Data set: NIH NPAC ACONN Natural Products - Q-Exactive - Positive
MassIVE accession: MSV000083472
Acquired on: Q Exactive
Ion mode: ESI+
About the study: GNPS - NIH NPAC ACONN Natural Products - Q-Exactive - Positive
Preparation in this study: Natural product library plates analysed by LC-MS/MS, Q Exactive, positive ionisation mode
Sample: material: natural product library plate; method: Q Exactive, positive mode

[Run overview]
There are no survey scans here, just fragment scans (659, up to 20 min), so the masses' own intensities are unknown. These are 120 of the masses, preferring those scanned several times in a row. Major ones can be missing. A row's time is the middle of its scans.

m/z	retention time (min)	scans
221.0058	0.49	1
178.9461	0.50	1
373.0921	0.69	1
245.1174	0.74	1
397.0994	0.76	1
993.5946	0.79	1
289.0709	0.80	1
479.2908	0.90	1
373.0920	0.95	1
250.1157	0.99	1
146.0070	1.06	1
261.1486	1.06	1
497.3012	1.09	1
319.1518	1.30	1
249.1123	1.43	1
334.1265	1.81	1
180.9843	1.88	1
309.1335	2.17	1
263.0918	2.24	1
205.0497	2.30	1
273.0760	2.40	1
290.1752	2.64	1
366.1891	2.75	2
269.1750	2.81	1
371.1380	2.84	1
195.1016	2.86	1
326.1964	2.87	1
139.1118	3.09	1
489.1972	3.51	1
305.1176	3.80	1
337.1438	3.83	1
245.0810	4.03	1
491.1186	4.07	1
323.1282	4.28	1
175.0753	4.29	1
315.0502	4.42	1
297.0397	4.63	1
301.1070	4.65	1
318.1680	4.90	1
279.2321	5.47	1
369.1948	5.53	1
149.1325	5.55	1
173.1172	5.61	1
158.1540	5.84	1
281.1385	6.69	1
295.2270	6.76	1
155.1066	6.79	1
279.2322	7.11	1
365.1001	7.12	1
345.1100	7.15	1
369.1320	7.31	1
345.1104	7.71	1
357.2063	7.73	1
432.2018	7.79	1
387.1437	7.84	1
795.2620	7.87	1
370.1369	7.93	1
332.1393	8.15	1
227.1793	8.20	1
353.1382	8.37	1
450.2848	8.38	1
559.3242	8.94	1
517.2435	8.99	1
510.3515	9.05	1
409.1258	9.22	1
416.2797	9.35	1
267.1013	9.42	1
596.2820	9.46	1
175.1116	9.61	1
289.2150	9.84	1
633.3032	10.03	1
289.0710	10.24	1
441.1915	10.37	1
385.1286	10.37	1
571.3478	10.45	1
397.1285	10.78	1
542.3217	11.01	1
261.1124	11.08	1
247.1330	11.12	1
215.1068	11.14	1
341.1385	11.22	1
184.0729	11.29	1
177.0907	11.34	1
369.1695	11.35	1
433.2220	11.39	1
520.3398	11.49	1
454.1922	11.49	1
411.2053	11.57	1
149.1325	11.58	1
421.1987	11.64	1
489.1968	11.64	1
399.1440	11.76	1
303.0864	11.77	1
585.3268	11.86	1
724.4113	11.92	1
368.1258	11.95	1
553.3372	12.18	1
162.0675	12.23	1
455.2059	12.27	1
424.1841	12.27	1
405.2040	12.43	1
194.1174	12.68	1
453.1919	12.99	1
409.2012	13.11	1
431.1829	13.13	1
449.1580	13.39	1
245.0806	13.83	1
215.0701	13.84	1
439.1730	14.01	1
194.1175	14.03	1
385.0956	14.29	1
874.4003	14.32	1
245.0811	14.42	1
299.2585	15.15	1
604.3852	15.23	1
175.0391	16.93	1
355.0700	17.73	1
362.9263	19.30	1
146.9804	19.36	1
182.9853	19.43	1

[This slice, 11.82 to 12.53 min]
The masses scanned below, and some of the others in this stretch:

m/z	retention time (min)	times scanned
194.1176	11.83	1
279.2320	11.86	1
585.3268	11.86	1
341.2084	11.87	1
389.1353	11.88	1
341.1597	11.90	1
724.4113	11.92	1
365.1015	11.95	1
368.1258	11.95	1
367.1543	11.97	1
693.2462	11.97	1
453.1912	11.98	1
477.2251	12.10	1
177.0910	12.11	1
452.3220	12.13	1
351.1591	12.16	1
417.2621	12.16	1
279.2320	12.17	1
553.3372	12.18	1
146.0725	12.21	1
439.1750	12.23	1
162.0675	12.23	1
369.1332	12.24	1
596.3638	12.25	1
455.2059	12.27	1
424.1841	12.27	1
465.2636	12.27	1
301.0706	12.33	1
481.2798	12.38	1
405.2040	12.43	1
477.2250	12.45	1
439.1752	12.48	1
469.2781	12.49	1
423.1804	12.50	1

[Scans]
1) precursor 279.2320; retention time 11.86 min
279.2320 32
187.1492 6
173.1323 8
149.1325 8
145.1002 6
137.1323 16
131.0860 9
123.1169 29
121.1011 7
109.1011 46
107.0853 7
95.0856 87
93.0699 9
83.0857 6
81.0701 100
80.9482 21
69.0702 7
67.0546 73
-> Ion formula C18H31O2+; adduct and structure open. (p = 1.00).
Annotated peaks: m/z 67.0546 C5H7+; m/z 69.0702 C5H9+; m/z 81.0701 C6H9+; m/z 83.0857 C6H11+; m/z 93.0699 C7H9+; m/z 95.0856 C7H11+; m/z 107.0853 C8H11+; m/z 109.1011 C8H13+; m/z 121.1011 C9H13+; m/z 123.1169 C9H15+; m/z 131.0860 C10H11+; m/z 137.1323 C10H17+; m/z 149.1325 C11H17+; m/z 279.2320 precursor

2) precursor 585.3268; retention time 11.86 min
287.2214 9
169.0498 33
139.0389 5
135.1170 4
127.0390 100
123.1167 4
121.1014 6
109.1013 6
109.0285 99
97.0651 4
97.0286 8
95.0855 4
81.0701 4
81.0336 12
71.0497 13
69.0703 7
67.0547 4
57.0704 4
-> Tentative composition C30H49O11+. (p = 0.80).
Annotated peaks: m/z 57.0704 C4H9+; m/z 69.0703 C5H9+; m/z 71.0497 C4H7O+; m/z 81.0336 C5H5O+; m/z 81.0701 C6H9+; m/z 97.0286 C5H5O2+; m/z 109.0285 C6H5O2+; m/z 109.1013 C8H13+; m/z 121.1014 C9H13+; m/z 123.1167 C9H15+; m/z 127.0390 C6H7O3+; m/z 135.1170 C10H15+; m/z 139.0389 C7H7O3+; m/z 169.0498 C8H9O4+; m/z 287.2214 C16H31O4+

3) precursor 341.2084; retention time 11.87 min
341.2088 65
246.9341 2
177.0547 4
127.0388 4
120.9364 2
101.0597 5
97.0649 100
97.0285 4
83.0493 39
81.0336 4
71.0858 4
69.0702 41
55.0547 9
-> By mass alone: 97.0649 C6H9O+, 83.0493 C5H7O+, 69.0702 C5H9+, 55.0547 C4H7+. Candidate ion formulas, none certain: C15H34O6P+ 0.47; C17H29N2O5+ 0.26; C20H30NaO3+ 0.11.

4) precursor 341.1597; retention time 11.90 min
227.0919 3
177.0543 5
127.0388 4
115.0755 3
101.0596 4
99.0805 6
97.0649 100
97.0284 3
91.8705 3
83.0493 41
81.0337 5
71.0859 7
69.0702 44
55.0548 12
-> Ion formula C17H25O7+; adduct and structure open. (p = 0.99).
Annotated peaks: m/z 55.0548 C4H7+; m/z 69.0702 C5H9+; m/z 71.0859 C5H11+; m/z 81.0337 C5H5O+; m/z 83.0493 C5H7O+; m/z 97.0649 C6H9O+; m/z 99.0805 C6H11O+; m/z 101.0596 C5H9O2+; m/z 127.0388 C6H7O3+; m/z 177.0543 C10H9O3+

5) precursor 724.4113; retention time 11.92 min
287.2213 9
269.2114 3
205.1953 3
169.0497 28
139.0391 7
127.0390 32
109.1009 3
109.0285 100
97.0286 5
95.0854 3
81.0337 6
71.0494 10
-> Tentative composition C34H62NO15+. (p = 0.56).
Annotated peaks: m/z 71.0494 C4H7O+; m/z 81.0337 C5H5O+; m/z 97.0286 C5H5O2+; m/z 109.0285 C6H5O2+; m/z 127.0390 C6H7O3+; m/z 139.0391 C7H7O3+; m/z 169.0497 C8H9O4+; m/z 287.2213 C16H31O4+
Ranked candidates for C34H58O15 [M+NH4]+: CC(=O)OCC1OC(OC2C(OC(C)CCCCCCC=CCCCCCCCC(=O)O)OC(COC(C)=O)C(O)C2O)C(O)C(O)C1O, p=0.13; CC(=O)OCC1OC(OC2C(OC(C)CCCCCCC=CCCCCCCCC(=O)O)OC(CO)C(O)C2OC(C)=O)C(O)C(O)C1O, p=0.04; not listed, p=0.83

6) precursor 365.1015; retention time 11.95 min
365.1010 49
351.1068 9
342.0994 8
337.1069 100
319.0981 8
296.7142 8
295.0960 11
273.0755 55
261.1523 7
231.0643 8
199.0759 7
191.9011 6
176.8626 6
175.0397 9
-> Tentative composition C21H17O6+. (p = 0.76).
Annotated peaks: m/z 175.0397 C10H7O3+; m/z 199.0759 C13H11O2+; m/z 231.0643 C13H11O4+; m/z 273.0755 C15H13O5+ loss of C6H4O; m/z 295.0960 C18H15O4+ loss of C3H2O2; m/z 337.1069 C20H17O5+ loss of CO; m/z 365.1010 precursor

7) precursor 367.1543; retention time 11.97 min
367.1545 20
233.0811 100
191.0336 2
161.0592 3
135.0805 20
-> Level 3: related to the [M+H]+ ion of 1-(5,7-dihydroxy-2,2,6-trimethylchromen-8-yl)-3-phenylprop-2-en-1-one, Cc1c(O)c2c(c(C(=O)C=Cc3ccccc3)c1O)OC(C)(C)C=C2, with +CH2O (+30.0106 Da). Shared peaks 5, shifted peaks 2. Formula C22H22O5, [M+H]+. The formula is firmer than the structure.
Annotated peaks: m/z 135.0805 C9H11O+; m/z 161.0592 C10H9O2+; m/z 191.0336 C10H7O4+; m/z 233.0811 C13H13O4+; m/z 367.1545 precursor

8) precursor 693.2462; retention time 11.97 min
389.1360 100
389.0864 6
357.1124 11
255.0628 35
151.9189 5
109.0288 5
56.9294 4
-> By mass alone: 109.0288 C6H5O2+. Candidate ion formulas, none certain: C37H42O11P+ 0.11.

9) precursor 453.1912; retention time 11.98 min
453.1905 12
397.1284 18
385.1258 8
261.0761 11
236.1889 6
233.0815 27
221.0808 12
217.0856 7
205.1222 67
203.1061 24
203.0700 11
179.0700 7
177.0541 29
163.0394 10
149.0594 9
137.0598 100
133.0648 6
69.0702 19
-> Tentative composition C26H29O7+. (p = 0.80).
Annotated peaks: m/z 69.0702 C5H9+; m/z 133.0648 C9H9O+; m/z 137.0598 C8H9O2+; m/z 149.0594 C9H9O2+; m/z 163.0394 C9H7O3+; m/z 177.0541 C10H9O3+; m/z 179.0700 C10H11O3+; m/z 203.0700 C12H11O3+; m/z 203.1061 C13H15O2+; m/z 205.1222 C13H17O2+; m/z 217.0856 C13H13O3+; m/z 221.0808 C12H13O4+; m/z 233.0815 C13H13O4+; m/z 261.0761 C14H13O5+; m/z 397.1284 C22H21O7+ loss of C4H8; m/z 453.1905 precursor

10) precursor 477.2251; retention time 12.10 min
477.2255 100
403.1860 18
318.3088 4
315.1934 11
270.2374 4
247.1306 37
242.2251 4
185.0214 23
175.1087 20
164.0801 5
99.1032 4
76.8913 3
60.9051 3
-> Tentative composition C27H34NaO6+. (p = 0.56).
Annotated peaks: m/z 175.1087 C10H16NaO+; m/z 185.0214 C9H6NaO3+; m/z 247.1306 C13H20NaO3+; m/z 315.1934 C18H28NaO3+; m/z 477.2255 precursor

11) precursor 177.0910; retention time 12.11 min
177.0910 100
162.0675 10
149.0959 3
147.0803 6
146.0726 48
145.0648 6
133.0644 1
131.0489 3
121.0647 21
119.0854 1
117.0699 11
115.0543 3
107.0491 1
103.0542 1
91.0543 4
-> Ion formula C11H13O2+; adduct and structure open. (p = 1.00).
Annotated peaks: m/z 91.0543 C7H7+ loss of C4H6O2; m/z 115.0543 C9H7+ loss of C2H6O2; m/z 117.0699 C9H9+ loss of C2H4O2; m/z 121.0647 C8H9O+ loss of C3H4O; m/z 131.0489 C9H7O+ loss of C2H6O; m/z 145.0648 C10H9O+ loss of CH4O; m/z 146.0726 C10H10O+•; m/z 147.0803 C10H11O+ loss of CH2O; m/z 149.0959 C10H13O+ loss of CO; m/z 162.0675 C10H10O2+•; m/z 177.0910 precursor

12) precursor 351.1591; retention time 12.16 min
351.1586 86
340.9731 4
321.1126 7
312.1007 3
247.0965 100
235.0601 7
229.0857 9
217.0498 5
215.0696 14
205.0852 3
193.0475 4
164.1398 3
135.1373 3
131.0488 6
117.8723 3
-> Ion formula C22H23O4+; adduct and structure open. (p = 1.00).
Annotated peaks: m/z 131.0488 C9H7O+; m/z 215.0696 C13H11O3+; m/z 217.0498 C12H9O4+; m/z 229.0857 C14H13O3+; m/z 247.0965 C14H15O4+; m/z 321.1126 C20H17O4+ loss of C2H6; m/z 351.1586 precursor

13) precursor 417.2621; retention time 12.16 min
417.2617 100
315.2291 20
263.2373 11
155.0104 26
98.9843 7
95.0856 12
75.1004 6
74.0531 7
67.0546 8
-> By mass alone: 95.0856 C7H11+, 67.0546 C5H7+. Candidate ion formulas, none certain: C23H38NaO5+ 0.09.

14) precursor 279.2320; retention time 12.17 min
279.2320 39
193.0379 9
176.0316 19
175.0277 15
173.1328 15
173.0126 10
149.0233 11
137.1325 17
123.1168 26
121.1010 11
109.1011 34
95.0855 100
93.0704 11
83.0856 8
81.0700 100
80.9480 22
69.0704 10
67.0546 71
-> Ion formula C18H31O2+; adduct and structure open. (p = 1.00).
Annotated peaks: m/z 67.0546 C5H7+; m/z 69.0704 C5H9+; m/z 81.0700 C6H9+; m/z 83.0856 C6H11+; m/z 93.0704 C7H9+; m/z 95.0855 C7H11+; m/z 109.1011 C8H13+; m/z 121.1010 C9H13+; m/z 123.1168 C9H15+; m/z 137.1325 C10H17+; m/z 279.2320 precursor

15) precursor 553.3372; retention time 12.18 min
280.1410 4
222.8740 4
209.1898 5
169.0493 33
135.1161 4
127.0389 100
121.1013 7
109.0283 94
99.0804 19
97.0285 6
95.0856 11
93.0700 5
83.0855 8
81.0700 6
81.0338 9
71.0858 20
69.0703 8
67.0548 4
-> Tentative composition C30H49O9+. (p = 0.71).
Annotated peaks: m/z 67.0548 C5H7+; m/z 69.0703 C5H9+; m/z 71.0858 C5H11+; m/z 81.0338 C5H5O+; m/z 81.0700 C6H9+; m/z 83.0855 C6H11+; m/z 93.0700 C7H9+; m/z 95.0856 C7H11+; m/z 97.0285 C5H5O2+; m/z 99.0804 C6H11O+; m/z 109.0283 C6H5O2+; m/z 121.1013 C9H13+; m/z 127.0389 C6H7O3+; m/z 135.1161 C10H15+; m/z 169.0493 C8H9O4+; m/z 209.1898 C14H25O+

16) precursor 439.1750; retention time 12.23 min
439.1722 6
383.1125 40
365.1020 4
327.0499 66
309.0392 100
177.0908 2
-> Ion C25H27O7+, likely [M+H]+ of C25H26O7; structure open. (p = 0.93).
Annotated peaks: m/z 309.0392 C17H9O6+; m/z 327.0499 C17H11O7+; m/z 383.1125 C21H19O7+ loss of C4H8; m/z 439.1722 precursor

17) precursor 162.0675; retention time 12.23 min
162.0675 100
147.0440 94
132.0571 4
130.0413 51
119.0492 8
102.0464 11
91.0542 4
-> Mass differences fit CH4O to 130.0413, C2H4O2 to 102.0464.

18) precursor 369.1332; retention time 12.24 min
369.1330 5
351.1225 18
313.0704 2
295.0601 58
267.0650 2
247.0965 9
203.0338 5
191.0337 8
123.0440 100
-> Ion formula C21H21O6+; adduct and structure open. (p = 0.97).
Annotated peaks: m/z 123.0440 C7H7O2+; m/z 191.0337 C10H7O4+; m/z 203.0338 C11H7O4+; m/z 247.0965 C14H15O4+; m/z 295.0601 C17H11O5+ loss of C4H10O; m/z 351.1225 C21H19O5+ loss of H2O; m/z 369.1330 precursor

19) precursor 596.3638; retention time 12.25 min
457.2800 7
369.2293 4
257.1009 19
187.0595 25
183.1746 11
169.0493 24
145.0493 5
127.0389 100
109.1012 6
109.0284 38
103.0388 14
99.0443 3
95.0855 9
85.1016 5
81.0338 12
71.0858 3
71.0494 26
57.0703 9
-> Ion C28H54NO12+, likely [M+NH4]+ of C28H50O12; structure open. (p = 0.95). Class: Saccharolipids.
Annotated peaks: m/z 57.0703 C4H9+; m/z 71.0494 C4H7O+; m/z 81.0338 C5H5O+; m/z 85.1016 C6H13+; m/z 95.0855 C7H11+; m/z 103.0388 C4H7O3+; m/z 109.0284 C6H5O2+; m/z 109.1012 C8H13+; m/z 127.0389 C6H7O3+; m/z 145.0493 C6H9O4+; m/z 169.0493 C8H9O4+; m/z 183.1746 C12H23O+; m/z 187.0595 C8H11O5+

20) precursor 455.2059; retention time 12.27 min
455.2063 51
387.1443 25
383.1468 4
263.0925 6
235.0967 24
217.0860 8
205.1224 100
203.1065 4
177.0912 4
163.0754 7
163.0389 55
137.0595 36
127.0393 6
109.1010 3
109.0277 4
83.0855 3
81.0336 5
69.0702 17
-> Ion C26H31O7+, likely [M+H]+ of C26H30O7; structure open. (p = 0.78).
Annotated peaks: m/z 69.0702 C5H9+; m/z 81.0336 C5H5O+; m/z 109.0277 C6H5O2+; m/z 127.0393 C6H7O3+; m/z 137.0595 C8H9O2+; m/z 163.0389 C9H7O3+; m/z 163.0754 C10H11O2+; m/z 203.1065 C13H15O2+; m/z 205.1224 C13H17O2+; m/z 217.0860 C13H13O3+; m/z 235.0967 C13H15O4+; m/z 387.1443 C21H23O7+ loss of C5H8; m/z 455.2063 precursor

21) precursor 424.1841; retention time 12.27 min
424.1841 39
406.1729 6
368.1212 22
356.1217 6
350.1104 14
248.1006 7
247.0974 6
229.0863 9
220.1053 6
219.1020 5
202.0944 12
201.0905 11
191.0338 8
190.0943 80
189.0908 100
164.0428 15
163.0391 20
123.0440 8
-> Mass differences fit C4H8 to 368.1212. By mass alone: 123.0440 C7H7O2+. Candidate ion formulas, none certain: C16H31N3O8P+ 0.25; C21H27N3NaO5+ 0.19.

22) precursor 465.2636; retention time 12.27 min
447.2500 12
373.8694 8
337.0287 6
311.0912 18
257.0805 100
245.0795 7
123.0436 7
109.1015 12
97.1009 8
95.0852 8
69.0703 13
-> Tentative composition C29H37O5+. (p = 0.88).
Annotated peaks: m/z 69.0703 C5H9+; m/z 95.0852 C7H11+; m/z 97.1009 C7H13+; m/z 109.1015 C8H13+; m/z 123.0436 C7H7O2+; m/z 257.0805 C15H13O4+; m/z 311.0912 C18H15O5+

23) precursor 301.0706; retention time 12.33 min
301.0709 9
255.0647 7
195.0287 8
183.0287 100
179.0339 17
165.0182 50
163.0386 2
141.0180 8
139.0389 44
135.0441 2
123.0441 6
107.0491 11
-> Ion formula C16H13O6+; adduct and structure open. (p = 1.00).
Annotated peaks: m/z 107.0491 C7H7O+; m/z 123.0441 C7H7O2+; m/z 139.0389 C7H7O3+; m/z 141.0180 C6H5O4+; m/z 165.0182 C8H5O4+; m/z 179.0339 C9H7O4+; m/z 183.0287 C8H7O5+; m/z 195.0287 C9H7O5+; m/z 255.0647 C15H11O4+ loss of CH2O2; m/z 301.0709 precursor

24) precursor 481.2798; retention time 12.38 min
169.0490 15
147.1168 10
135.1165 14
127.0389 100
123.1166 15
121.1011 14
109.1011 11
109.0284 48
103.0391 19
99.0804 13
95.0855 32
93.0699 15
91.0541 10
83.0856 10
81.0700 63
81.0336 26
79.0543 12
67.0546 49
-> Candidate ion formulas, none certain: C26H41O8+ 0.85. Under C26H41O8+: assigned ions: 169.0490 C8H9O4+, 147.1168 C11H15+, 135.1165 C10H15+, 127.0389 C6H7O3+, 123.1166 C9H15+, 121.1011 C9H13+, 109.1011 C8H13+, 109.0284 C6H5O2+, 103.0391 C4H7O3+, 99.0804 C6H11O+, 95.0855 C7H11+, 93.0699 C7H9+, 91.0541 C7H7+, 83.0856 C6H11+, 81.0700 C6H9+, 81.0336 C5H5O+, 79.0543 C6H7+, 67.0546 C5H7+.

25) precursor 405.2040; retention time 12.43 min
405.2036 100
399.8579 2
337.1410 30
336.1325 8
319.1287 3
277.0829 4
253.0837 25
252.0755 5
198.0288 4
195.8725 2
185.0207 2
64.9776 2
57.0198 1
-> Tentative composition C24H30NaO4+. (p = 0.74).
Annotated peaks: m/z 185.0207 C9H6NaO3+; m/z 198.0288 C10H7NaO3+•; m/z 252.0755 C14H13NaO3+•; m/z 253.0837 C14H14NaO3+; m/z 277.0829 C16H14NaO3+; m/z 336.1325 C19H21NaO4+•; m/z 337.1410 C19H22NaO4+ loss of C5H8; m/z 405.2036 precursor

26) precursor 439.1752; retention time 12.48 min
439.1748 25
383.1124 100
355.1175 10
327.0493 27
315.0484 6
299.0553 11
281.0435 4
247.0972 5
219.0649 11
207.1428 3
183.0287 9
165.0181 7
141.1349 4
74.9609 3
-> Ion C25H27O7+, likely [M+H]+ of C25H26O7; structure open. (p = 0.75).
Annotated peaks: m/z 165.0181 C8H5O4+; m/z 183.0287 C8H7O5+; m/z 219.0649 C12H11O4+; m/z 247.0972 C14H15O4+; m/z 299.0553 C16H11O6+; m/z 327.0493 C17H11O7+; m/z 355.1175 C20H19O6+ loss of C5H8O; m/z 383.1124 C21H19O7+ loss of C4H8; m/z 439.1748 precursor
Ranked candidates for C25H26O7 [M+H]+: Broussonol E, CC(C)=CCc1cc(-c2oc3cc(O)c(CC=C(C)C)c(O)c3c(=O)c2O)cc(O)c1O, p=0.33; Broussonol D, CC(C)=CCc1cc(-c2oc3c(CC=C(C)C)c(O)cc(O)c3c(=O)c2O)cc(O)c1O, p=0.04; not listed, p=0.63

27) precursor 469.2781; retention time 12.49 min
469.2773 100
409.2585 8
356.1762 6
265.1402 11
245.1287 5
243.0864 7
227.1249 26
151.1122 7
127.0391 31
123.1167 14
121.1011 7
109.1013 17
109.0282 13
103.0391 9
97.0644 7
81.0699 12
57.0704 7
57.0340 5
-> By mass alone: 151.1122 C10H15O+, 127.0391 C6H7O3+, 123.1167 C9H15+, 121.1011 C9H13+, 109.1013 C8H13+, 109.0282 C6H5O2+, 103.0391 C4H7O3+, 97.0644 C6H9O+, 81.0699 C6H9+, 57.0704 C4H9+, 57.0340 C3H5O+. Candidate ion formulas, none certain: C23H42NaO8+ 0.11.

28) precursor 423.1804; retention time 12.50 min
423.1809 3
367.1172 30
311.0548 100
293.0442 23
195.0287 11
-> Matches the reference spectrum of 8-prenylluteone. Formula C25H26O6, ion [M+H]+, structure CC(C)=CCc1c(O)c(CC=C(C)C)c2occ(-c3ccc(O)cc3O)c(=O)c2c1O.
Annotated peaks: m/z 195.0287 C9H7O5+; m/z 293.0442 C17H9O5+; m/z 311.0548 C17H11O6+; m/z 367.1172 C21H19O6+ loss of C4H8; m/z 423.1809 precursor

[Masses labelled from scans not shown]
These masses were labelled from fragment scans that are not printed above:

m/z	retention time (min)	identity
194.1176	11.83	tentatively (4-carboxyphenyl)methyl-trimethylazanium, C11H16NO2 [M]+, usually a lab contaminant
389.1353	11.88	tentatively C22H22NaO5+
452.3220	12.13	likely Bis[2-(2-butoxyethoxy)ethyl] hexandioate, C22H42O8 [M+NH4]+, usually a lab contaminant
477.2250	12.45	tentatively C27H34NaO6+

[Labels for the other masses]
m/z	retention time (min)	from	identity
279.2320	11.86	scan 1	C18H31O2+
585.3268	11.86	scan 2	tentatively C30H49O11+
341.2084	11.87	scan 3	unknown
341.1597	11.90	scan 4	C17H25O7+
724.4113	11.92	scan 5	tentatively C34H62NO15+
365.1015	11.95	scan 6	tentatively C21H17O6+
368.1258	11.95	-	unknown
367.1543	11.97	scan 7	probably C22H22O5 [M+H]+
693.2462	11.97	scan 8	unknown
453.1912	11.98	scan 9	tentatively C26H29O7+
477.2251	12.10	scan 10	tentatively C27H34NaO6+
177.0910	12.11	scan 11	C11H13O2+
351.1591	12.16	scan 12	C22H23O4+
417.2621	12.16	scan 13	unknown
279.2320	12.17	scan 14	C18H31O2+
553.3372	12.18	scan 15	tentatively C30H49O9+
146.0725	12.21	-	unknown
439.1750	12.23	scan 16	probably C25H26O7 [M+H]+
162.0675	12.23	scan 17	unknown
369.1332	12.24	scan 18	C21H21O6+
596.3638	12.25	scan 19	probably C28H50O12 [M+NH4]+
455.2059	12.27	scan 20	probably C26H30O7 [M+H]+
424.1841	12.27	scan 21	unknown
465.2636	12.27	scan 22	tentatively C29H37O5+
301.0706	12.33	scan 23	C16H13O6+
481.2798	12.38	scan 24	unknown
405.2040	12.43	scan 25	tentatively C24H30NaO4+
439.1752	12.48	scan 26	probably C25H26O7 [M+H]+
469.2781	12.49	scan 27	unknown
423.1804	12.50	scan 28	putatively 8-prenylluteone, C25H26O6 [M+H]+